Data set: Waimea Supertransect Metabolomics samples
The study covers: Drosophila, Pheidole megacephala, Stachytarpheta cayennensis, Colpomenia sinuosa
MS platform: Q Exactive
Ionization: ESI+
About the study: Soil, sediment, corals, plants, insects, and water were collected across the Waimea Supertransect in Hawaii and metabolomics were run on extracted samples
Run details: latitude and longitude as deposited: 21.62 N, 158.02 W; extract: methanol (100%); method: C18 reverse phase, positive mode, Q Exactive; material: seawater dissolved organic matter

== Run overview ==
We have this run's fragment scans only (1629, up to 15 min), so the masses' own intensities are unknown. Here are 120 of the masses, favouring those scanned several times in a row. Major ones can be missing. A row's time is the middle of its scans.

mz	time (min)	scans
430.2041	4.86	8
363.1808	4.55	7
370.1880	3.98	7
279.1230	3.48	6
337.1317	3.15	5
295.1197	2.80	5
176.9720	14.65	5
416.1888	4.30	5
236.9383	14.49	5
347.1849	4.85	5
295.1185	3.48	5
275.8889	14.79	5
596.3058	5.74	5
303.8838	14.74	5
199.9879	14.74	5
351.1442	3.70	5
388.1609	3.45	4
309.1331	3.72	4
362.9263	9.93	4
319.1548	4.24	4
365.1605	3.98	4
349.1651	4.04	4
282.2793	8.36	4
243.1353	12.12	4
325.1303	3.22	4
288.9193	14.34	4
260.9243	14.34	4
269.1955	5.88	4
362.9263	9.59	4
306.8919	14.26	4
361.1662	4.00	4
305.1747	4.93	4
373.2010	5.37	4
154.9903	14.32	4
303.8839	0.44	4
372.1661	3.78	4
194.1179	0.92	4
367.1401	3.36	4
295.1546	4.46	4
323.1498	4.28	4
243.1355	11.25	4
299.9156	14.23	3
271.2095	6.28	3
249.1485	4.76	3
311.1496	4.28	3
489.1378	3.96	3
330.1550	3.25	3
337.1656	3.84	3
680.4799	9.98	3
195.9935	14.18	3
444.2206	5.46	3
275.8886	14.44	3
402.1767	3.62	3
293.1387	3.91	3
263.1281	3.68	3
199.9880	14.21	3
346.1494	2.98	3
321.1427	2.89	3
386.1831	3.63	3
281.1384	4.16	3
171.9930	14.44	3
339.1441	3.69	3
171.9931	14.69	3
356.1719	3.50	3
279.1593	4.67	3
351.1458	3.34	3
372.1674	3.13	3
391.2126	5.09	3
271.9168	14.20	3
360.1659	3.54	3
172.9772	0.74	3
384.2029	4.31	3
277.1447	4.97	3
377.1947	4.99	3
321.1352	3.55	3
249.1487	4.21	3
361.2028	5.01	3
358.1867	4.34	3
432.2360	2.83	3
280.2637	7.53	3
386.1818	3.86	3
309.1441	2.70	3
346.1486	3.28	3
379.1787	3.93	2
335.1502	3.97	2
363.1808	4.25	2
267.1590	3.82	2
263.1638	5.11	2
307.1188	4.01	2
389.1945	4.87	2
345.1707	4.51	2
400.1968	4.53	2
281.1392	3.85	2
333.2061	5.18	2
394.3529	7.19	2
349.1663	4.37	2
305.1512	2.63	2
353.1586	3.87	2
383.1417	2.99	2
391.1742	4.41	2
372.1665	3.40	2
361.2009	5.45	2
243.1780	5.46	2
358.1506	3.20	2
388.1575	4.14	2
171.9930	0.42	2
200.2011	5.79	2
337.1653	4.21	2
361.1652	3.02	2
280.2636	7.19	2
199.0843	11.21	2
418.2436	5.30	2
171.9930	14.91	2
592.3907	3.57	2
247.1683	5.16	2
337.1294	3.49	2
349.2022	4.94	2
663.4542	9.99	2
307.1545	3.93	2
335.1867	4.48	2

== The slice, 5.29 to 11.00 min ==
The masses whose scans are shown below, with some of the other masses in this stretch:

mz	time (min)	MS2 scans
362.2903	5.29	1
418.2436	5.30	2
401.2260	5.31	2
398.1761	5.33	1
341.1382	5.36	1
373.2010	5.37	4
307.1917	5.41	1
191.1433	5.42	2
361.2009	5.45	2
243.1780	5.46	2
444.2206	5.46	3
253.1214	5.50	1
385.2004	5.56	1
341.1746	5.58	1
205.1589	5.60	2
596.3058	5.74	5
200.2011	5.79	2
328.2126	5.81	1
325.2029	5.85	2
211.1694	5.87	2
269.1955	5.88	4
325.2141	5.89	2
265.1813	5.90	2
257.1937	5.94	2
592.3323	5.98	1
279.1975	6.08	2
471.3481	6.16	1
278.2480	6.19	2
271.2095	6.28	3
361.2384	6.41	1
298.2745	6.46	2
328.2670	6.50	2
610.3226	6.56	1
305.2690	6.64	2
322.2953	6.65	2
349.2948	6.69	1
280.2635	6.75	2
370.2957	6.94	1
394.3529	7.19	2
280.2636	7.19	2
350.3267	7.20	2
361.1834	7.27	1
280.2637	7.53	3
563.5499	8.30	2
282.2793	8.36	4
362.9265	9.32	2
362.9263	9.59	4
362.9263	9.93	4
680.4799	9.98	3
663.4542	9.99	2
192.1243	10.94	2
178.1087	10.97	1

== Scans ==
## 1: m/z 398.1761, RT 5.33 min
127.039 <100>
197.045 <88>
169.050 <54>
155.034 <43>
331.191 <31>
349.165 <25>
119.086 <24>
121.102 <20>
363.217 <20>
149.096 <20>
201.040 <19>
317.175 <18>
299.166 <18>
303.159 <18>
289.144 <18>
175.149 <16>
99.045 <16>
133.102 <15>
Fragments with one fitting formula: 133.102 C10H13+, 121.102 C9H13+, 119.086 C9H11+, 99.045 C5H7O2+.

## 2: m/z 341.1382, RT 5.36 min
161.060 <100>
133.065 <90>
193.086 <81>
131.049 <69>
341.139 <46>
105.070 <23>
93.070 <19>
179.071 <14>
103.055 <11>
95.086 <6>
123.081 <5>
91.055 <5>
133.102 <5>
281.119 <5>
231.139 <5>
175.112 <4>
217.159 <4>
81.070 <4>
The ion is C20H21O5+.
Candidates for C20H22O6 [M+H-H2O]+, with the chance of each: COc1cc(C=CCOC(=O)C=CC2C=CC(O)=CC2)cc(OC)c1O: 0.05; COC(=O)C1=COC(O)C2C1CC(OC(=O)C=Cc1ccccc1)C2C (in silico): 0.05; something else: 0.90
Peaks: 341.139: precursor; 281.119: C18H17O3+ loss of C2H4O2; 193.086: C11H13O3+; 179.071: C10H11O3+; 175.112: C12H15O+; 161.060: C10H9O2+; 133.102: C10H13+; 133.065: C9H9O+; 131.049: C9H7O+; 123.081: C8H11O+; 105.070: C8H9+; 103.055: C8H7+; 95.086: C7H11+; 93.070: C7H9+; 91.055: C7H7+

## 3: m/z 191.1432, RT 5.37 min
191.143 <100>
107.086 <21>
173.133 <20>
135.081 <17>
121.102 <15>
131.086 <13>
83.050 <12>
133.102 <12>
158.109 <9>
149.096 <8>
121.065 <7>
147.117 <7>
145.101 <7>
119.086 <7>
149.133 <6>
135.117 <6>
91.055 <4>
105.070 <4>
The ion is C13H19O+.
Peaks: 191.143: precursor; 173.133: C13H17+ loss of H2O; 158.109: C12H14+•; 149.133: C11H17+ loss of C2H2O; 149.096: C10H13O+ loss of C3H6; 147.117: C11H15+ loss of C2H4O; 145.101: C11H13+ loss of C2H6O; 135.117: C10H15+ loss of C3H4O; 135.081: C9H11O+ loss of C4H8; 133.102: C10H13+ loss of C3H6O; 131.086: C10H11+ loss of C3H8O; 121.102: C9H13+ loss of C4H6O; 121.065: C8H9O+ loss of C5H10; 119.086: C9H11+ loss of C4H8O; 107.086: C8H11+ loss of C5H8O; 105.070: C8H9+ loss of C5H10O; 91.055: C7H7+; 83.050: C5H7O+

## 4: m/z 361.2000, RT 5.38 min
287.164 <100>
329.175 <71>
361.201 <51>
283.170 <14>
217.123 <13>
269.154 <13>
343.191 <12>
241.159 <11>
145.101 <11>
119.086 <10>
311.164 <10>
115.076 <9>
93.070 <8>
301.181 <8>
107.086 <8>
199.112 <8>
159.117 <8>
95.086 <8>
The ion is C21H29O5+.
Peaks: 361.201: precursor; 343.191: C21H27O4+ loss of H2O; 329.175: C20H25O4+ loss of CH4O; 311.164: C20H23O3+; 301.181: C19H25O3+ loss of C2H4O2; 287.164: C18H23O3+ loss of C3H6O2; 283.170: C19H23O2+ loss of C2H6O3; 269.154: C18H21O2+ loss of C3H8O3; 241.159: C17H21O+; 217.123: C14H17O2+; 199.112: C14H15O+; 159.117: C12H15+; 145.101: C11H13+; 119.086: C9H11+; 115.076: C6H11O2+; 107.086: C8H11+; 95.086: C7H11+; 93.070: C7H9+

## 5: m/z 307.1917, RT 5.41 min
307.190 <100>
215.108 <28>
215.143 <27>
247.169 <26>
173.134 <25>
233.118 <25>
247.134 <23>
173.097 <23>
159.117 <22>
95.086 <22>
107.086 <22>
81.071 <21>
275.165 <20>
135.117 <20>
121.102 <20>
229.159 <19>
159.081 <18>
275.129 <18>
Best ion formula, uncertain: C18H27O4+.
Peaks: 307.190: precursor; 275.165: C17H23O3+ loss of CH4O; 247.134: C15H19O3+ loss of C3H8O; 233.118: C14H17O3+ loss of C4H10O; 229.159: C16H21O+ loss of C2H6O3; 173.134: C13H17+; 173.097: C12H13O+; 159.117: C12H15+; 159.081: C11H11O+; 135.117: C10H15+; 121.102: C9H13+; 107.086: C8H11+; 95.086: C7H11+; 81.071: C6H9+

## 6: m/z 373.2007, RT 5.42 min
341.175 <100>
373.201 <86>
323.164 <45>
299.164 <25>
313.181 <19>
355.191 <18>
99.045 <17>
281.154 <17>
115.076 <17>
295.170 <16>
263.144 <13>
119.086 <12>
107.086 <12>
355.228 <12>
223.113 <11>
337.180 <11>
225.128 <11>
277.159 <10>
The ion is C22H29O5+.
Peaks: 373.201: precursor; 355.191: C22H27O4+ loss of H2O; 341.175: C21H25O4+ loss of CH4O; 337.180: C22H25O3+ loss of 2 H2O; 323.164: C21H23O3+; 313.181: C20H25O3+ loss of C2H4O2; 299.164: C19H23O3+ loss of C3H6O2; 295.170: C20H23O2+ loss of C2H6O3; 281.154: C19H21O2+ loss of C3H8O3; 277.159: C20H21O+; 263.144: C19H19O+; 225.128: C16H17O+; 223.113: C16H15O+; 119.086: C9H11+; 115.076: C6H11O2+; 107.086: C8H11+; 99.045: C5H7O2+

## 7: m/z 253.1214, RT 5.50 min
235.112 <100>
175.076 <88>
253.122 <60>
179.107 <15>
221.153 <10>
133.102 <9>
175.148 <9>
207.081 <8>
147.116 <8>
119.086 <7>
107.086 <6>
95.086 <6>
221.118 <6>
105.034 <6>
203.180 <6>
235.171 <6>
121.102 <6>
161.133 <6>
C17H17O2+; most likely C17H16O2 as [M+H]+. No structure assigned.
Peaks: 253.122: precursor; 235.112: C17H15O+ loss of H2O; 207.081: C15H11O+ loss of C2H6O; 175.076: C11H11O2+ loss of C6H6; 133.102: C10H13+; 121.102: C9H13+; 119.086: C9H11+; 107.086: C8H11+; 105.034: C7H5O+; 95.086: C7H11+

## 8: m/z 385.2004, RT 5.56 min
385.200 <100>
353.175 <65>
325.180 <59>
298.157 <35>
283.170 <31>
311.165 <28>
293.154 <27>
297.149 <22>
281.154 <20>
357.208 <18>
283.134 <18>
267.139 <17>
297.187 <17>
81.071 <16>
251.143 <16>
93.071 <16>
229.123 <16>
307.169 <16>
The ion is C23H29O5+.
Peaks: 385.200: precursor; 357.208: C22H29O4+ loss of CO; 353.175: C22H25O4+ loss of CH4O; 325.180: C21H25O3+ loss of C2H4O2; 311.165: C20H23O3+ loss of C3H6O2; 307.169: C21H23O2+ loss of C2H6O3; 298.157: C19H22O3+•; 297.187: C20H25O2+ loss of C3H4O3; 297.149: C19H21O3+ loss of C4H8O2; 293.154: C20H21O2+ loss of C3H8O3; 283.170: C19H23O2+; 283.134: C18H19O3+; 281.154: C19H21O2+; 267.139: C18H19O2+; 251.143: C18H19O+; 229.123: C15H17O2+; 93.071: C7H9+; 81.071: C6H9+

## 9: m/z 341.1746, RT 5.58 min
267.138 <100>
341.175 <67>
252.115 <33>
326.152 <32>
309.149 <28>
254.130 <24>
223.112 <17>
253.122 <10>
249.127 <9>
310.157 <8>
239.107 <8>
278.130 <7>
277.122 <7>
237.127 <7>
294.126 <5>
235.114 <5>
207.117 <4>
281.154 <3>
The ion is C21H25O4+.
Peaks: 341.175: precursor; 326.152: C20H22O4+•; 309.149: C20H21O3+ loss of CH4O; 277.122: C19H17O2+; 267.138: C18H19O2+ loss of C3H6O2; 254.130: C17H18O2+•; 252.115: C17H16O2+•; 249.127: C18H17O+ loss of C3H8O3; 239.107: C16H15O2+; 237.127: C17H17O+; 235.114: C17H15O+; 223.112: C16H15O+; 207.117: C16H15+

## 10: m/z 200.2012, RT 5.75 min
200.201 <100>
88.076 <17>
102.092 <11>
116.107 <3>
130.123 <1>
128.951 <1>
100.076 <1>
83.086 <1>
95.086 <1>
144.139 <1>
C12H26NO+; most likely C12H25NO as [M+H]+. No structure assigned.
Candidates for C12H25NO [M+H]+, with the chance of each: Dodecanamide, CCCCCCCCCCCC(N)=O: 0.44; N,N-Dimethyldecanamide, CCCCCCCCCC(=O)N(C)C: 0.05; something else: 0.51
Peaks: 200.201: precursor; 130.123: C7H16NO+ loss of C5H10; 116.107: C6H14NO+ loss of C6H12; 102.092: C5H12NO+ loss of C7H14; 100.076: C5H10NO+; 88.076: C4H10NO+; 83.086: C6H11+

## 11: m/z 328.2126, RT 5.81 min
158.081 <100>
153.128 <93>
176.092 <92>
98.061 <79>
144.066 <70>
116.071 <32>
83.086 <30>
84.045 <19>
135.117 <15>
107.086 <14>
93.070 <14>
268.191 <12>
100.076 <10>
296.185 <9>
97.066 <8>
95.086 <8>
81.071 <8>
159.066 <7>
The ion is C17H30NO5+. Likely class: Carboxylic acids and derivatives.
Peaks: 296.185: C16H26NO4+ loss of CH4O; 268.191: C15H26NO3+ loss of C2H4O2; 176.092: C7H14NO4+; 159.066: C7H11O4+; 158.081: C7H12NO3+; 153.128: C10H17O+; 144.066: C6H10NO3+; 135.117: C10H15+; 116.071: C5H10NO2+; 107.086: C8H11+; 100.076: C5H10NO+; 98.061: C5H8NO+; 97.066: C6H9O+; 95.086: C7H11+; 93.070: C7H9+; 84.045: C4H6NO+; 83.086: C6H11+; 81.071: C6H9+

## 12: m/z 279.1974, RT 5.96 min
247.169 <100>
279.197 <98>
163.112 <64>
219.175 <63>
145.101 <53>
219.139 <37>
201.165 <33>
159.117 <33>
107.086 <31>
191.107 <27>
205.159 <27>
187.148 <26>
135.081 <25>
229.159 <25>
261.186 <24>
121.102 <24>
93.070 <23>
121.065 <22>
Best ion formula, uncertain: C17H27O3+. A better scan would help confirm this.
Peaks: 279.197: precursor; 261.186: C17H25O2+ loss of H2O; 247.169: C16H23O2+ loss of CH4O; 229.159: C16H21O+; 219.175: C15H23O+ loss of C2H4O2; 219.139: C14H19O2+ loss of C3H8O; 205.159: C14H21O+ loss of C3H6O2; 201.165: C15H21+ loss of C2H6O3; 191.107: C12H15O2+ loss of C5H12O; 187.148: C14H19+ loss of C3H8O3; 163.112: C11H15O+; 159.117: C12H15+; 145.101: C11H13+; 135.081: C9H11O+; 121.102: C9H13+; 121.065: C8H9O+; 107.086: C8H11+; 93.070: C7H9+

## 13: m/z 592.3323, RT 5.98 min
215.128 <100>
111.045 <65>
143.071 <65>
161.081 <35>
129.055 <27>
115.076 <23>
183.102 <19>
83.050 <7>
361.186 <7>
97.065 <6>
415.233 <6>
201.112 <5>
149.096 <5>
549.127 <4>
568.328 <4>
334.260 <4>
C28H50NO12+; most likely C28H46O12 as [M+NH4]+. No structure assigned.
Peaks: 415.233: C21H35O8+; 361.186: C17H29O8+; 215.128: C11H19O4+; 201.112: C10H17O4+; 183.102: C10H15O3+; 161.081: C7H13O4+; 149.096: C10H13O+; 143.071: C7H11O3+; 129.055: C6H9O3+; 115.076: C6H11O2+; 111.045: C6H7O2+; 97.065: C6H9O+; 83.050: C5H7O+

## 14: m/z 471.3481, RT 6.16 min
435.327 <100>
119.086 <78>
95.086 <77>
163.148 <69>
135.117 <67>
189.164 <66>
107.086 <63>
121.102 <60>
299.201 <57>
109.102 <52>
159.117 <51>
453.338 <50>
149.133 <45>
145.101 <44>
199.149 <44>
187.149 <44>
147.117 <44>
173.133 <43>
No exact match. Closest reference: Bufalin, CC12CCC(O)CC1CCC1C2CCC2(C)C(c3ccc(=O)oc3)CCC12O ([M+H]+ 387.2530), shifted by +84.0939 (+C6H12). (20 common, 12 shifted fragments) Likely C30H46O4, observed as [M+H]+. The scaffold is a hypothesis.
Peaks: 453.338: C30H45O3+ loss of H2O; 435.327: C30H43O2+ loss of 2 H2O; 199.149: C15H19+; 189.164: C14H21+; 187.149: C14H19+; 173.133: C13H17+; 163.148: C12H19+; 159.117: C12H15+; 149.133: C11H17+; 147.117: C11H15+; 145.101: C11H13+; 135.117: C10H15+; 121.102: C9H13+; 119.086: C9H11+; 109.102: C8H13+; 107.086: C8H11+; 95.086: C7H11+

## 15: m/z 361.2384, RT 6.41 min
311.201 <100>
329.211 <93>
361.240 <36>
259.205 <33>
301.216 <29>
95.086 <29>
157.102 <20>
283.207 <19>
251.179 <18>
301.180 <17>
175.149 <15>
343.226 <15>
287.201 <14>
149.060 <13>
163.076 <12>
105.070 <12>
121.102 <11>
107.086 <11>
The ion is C22H33O4+.
Peaks: 361.240: precursor; 343.226: C22H31O3+ loss of H2O; 329.211: C21H29O3+ loss of CH4O; 311.201: C21H27O2+; 301.216: C20H29O2+ loss of C2H4O2; 301.180: C19H25O3+ loss of C3H8O; 287.201: C19H27O2+ loss of C3H6O2; 283.207: C20H27O+ loss of C2H6O3; 251.179: C19H23+; 175.149: C13H19+; 163.076: C10H11O2+; 157.102: C12H13+; 149.060: C9H9O2+; 121.102: C9H13+; 107.086: C8H11+; 105.070: C8H9+; 95.086: C7H11+

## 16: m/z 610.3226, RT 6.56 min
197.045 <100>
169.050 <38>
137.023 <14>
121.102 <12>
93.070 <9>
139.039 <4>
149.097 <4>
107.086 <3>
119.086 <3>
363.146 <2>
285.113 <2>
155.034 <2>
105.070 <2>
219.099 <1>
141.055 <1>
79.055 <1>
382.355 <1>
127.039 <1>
Ranked ion formulas (unconfirmed): C31H48NO11+, score 0.48. Fragments with one fitting formula: 121.102 C9H13+, 93.070 C7H9+.

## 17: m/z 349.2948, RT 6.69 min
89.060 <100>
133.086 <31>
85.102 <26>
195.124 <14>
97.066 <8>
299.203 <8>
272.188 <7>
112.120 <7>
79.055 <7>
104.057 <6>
C19H41O5+; most likely C19H40O5 as [M+H]+. No structure assigned. Likely class: Organooxygen compounds.
Peaks: 195.124: C8H19O5+; 97.066: C6H9O+; 85.102: C6H13+; 79.055: C6H7+

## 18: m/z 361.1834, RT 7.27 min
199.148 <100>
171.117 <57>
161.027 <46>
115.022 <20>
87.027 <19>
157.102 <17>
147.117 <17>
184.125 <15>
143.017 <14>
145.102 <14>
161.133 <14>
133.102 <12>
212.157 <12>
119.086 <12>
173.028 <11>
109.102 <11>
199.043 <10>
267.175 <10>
Best ion formula, uncertain: C21H29O3S+.
Peaks: 267.175: C19H23O+ loss of C2H6O2S; 212.157: C16H20+•; 199.148: C15H19+; 199.043: C9H11O3S+; 184.125: C14H16+•; 173.028: C7H9O3S+; 171.117: C13H15+; 161.133: C12H17+; 161.027: C6H9O3S+; 157.102: C12H13+; 147.117: C11H15+; 145.102: C11H13+; 143.017: C6H7O2S+; 133.102: C10H13+; 119.086: C9H11+; 115.022: C5H7OS+; 109.102: C8H13+; 87.027: C4H7S+

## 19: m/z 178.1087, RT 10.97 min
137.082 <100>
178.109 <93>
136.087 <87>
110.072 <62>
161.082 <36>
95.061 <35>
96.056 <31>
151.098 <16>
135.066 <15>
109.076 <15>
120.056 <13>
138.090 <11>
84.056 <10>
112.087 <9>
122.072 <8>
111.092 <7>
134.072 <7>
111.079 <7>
The ion is C8H12N5+.
Peaks: 178.109: precursor; 161.082: C8H9N4+ loss of NH3; 151.098: C7H11N4+ loss of HCN; 137.082: C6H9N4+ loss of C2H3N; 136.087: C7H10N3+ loss of CH2N2; 135.066: C6H7N4+ loss of C2H5N; 134.072: C7H8N3+ loss of CH4N2; 122.072: C6H8N3+ loss of C2H4N2; 120.056: C6H6N3+ loss of C2H6N2; 112.087: C5H10N3+ loss of C3H2N2; 111.092: C6H11N2+ loss of C2HN3; 110.072: C5H8N3+ loss of C3H4N2; 109.076: C6H9N2+ loss of C2H3N3; 96.056: C4H6N3+ loss of C4H6N2; 95.061: C5H7N2+ loss of C3H5N3; 84.056: C3H6N3+ loss of C5H6N2

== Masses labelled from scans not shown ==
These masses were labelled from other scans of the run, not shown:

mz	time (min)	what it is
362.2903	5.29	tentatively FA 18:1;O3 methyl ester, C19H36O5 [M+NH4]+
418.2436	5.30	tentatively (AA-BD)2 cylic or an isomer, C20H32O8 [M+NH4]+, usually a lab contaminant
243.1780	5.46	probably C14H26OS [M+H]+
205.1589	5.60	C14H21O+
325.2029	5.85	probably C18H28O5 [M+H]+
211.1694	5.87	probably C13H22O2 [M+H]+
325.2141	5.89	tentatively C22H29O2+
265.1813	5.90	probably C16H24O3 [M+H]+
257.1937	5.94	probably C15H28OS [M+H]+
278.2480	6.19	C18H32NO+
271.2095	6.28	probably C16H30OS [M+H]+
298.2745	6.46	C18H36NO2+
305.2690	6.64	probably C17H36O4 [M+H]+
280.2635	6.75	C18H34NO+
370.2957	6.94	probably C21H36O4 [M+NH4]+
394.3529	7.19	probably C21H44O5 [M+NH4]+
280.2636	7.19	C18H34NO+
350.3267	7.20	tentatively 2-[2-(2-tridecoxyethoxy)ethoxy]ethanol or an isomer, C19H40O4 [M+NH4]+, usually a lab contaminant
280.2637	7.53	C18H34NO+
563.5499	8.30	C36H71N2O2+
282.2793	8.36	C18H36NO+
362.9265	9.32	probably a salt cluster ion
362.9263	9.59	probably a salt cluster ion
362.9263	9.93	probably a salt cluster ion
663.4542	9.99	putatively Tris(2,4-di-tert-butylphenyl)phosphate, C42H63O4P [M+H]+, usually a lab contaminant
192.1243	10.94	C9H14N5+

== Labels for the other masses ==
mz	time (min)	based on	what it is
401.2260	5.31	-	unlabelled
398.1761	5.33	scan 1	unlabelled
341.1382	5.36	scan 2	C20H21O5+
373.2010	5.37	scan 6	C22H29O5+
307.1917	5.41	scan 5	tentatively C18H27O4+
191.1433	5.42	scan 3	C13H19O+
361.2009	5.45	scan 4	C21H29O5+
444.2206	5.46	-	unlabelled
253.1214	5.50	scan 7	probably C17H16O2 [M+H]+
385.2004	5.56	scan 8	C23H29O5+
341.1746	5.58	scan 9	C21H25O4+
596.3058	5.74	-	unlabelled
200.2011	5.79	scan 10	probably C12H25NO [M+H]+
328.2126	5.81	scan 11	C17H30NO5+
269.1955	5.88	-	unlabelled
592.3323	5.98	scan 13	probably C28H46O12 [M+NH4]+
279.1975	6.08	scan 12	tentatively C17H27O3+
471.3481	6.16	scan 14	probably C30H46O4 [M+H]+
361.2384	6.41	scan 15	C22H33O4+
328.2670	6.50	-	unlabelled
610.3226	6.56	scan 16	unlabelled
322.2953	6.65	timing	probably [M+NH4]+ of the molecule that gives 305.2690 (C17H36O4)
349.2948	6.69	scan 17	probably C19H40O5 [M+H]+
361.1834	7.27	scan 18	tentatively C21H29O3S+
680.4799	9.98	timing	probably [M+NH4]+ of the molecule that gives 663.4542 (putatively Tris(2,4-di-tert-butylphenyl)phosphate), usually a lab contaminant
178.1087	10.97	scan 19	C8H12N5+

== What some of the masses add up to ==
- At 6.64 min, 2 masses probably come from one molecule, C17H36O4: 305.2690 [M+H]+ and 322.2953 [M+NH4]+.
- At 9.99 min, 2 masses probably come from one molecule, putatively Tris(2,4-di-tert-butylphenyl)phosphate (C42H63O4P), usually a lab contaminant: 663.4542 [M+H]+ and 680.4799 [M+NH4]+.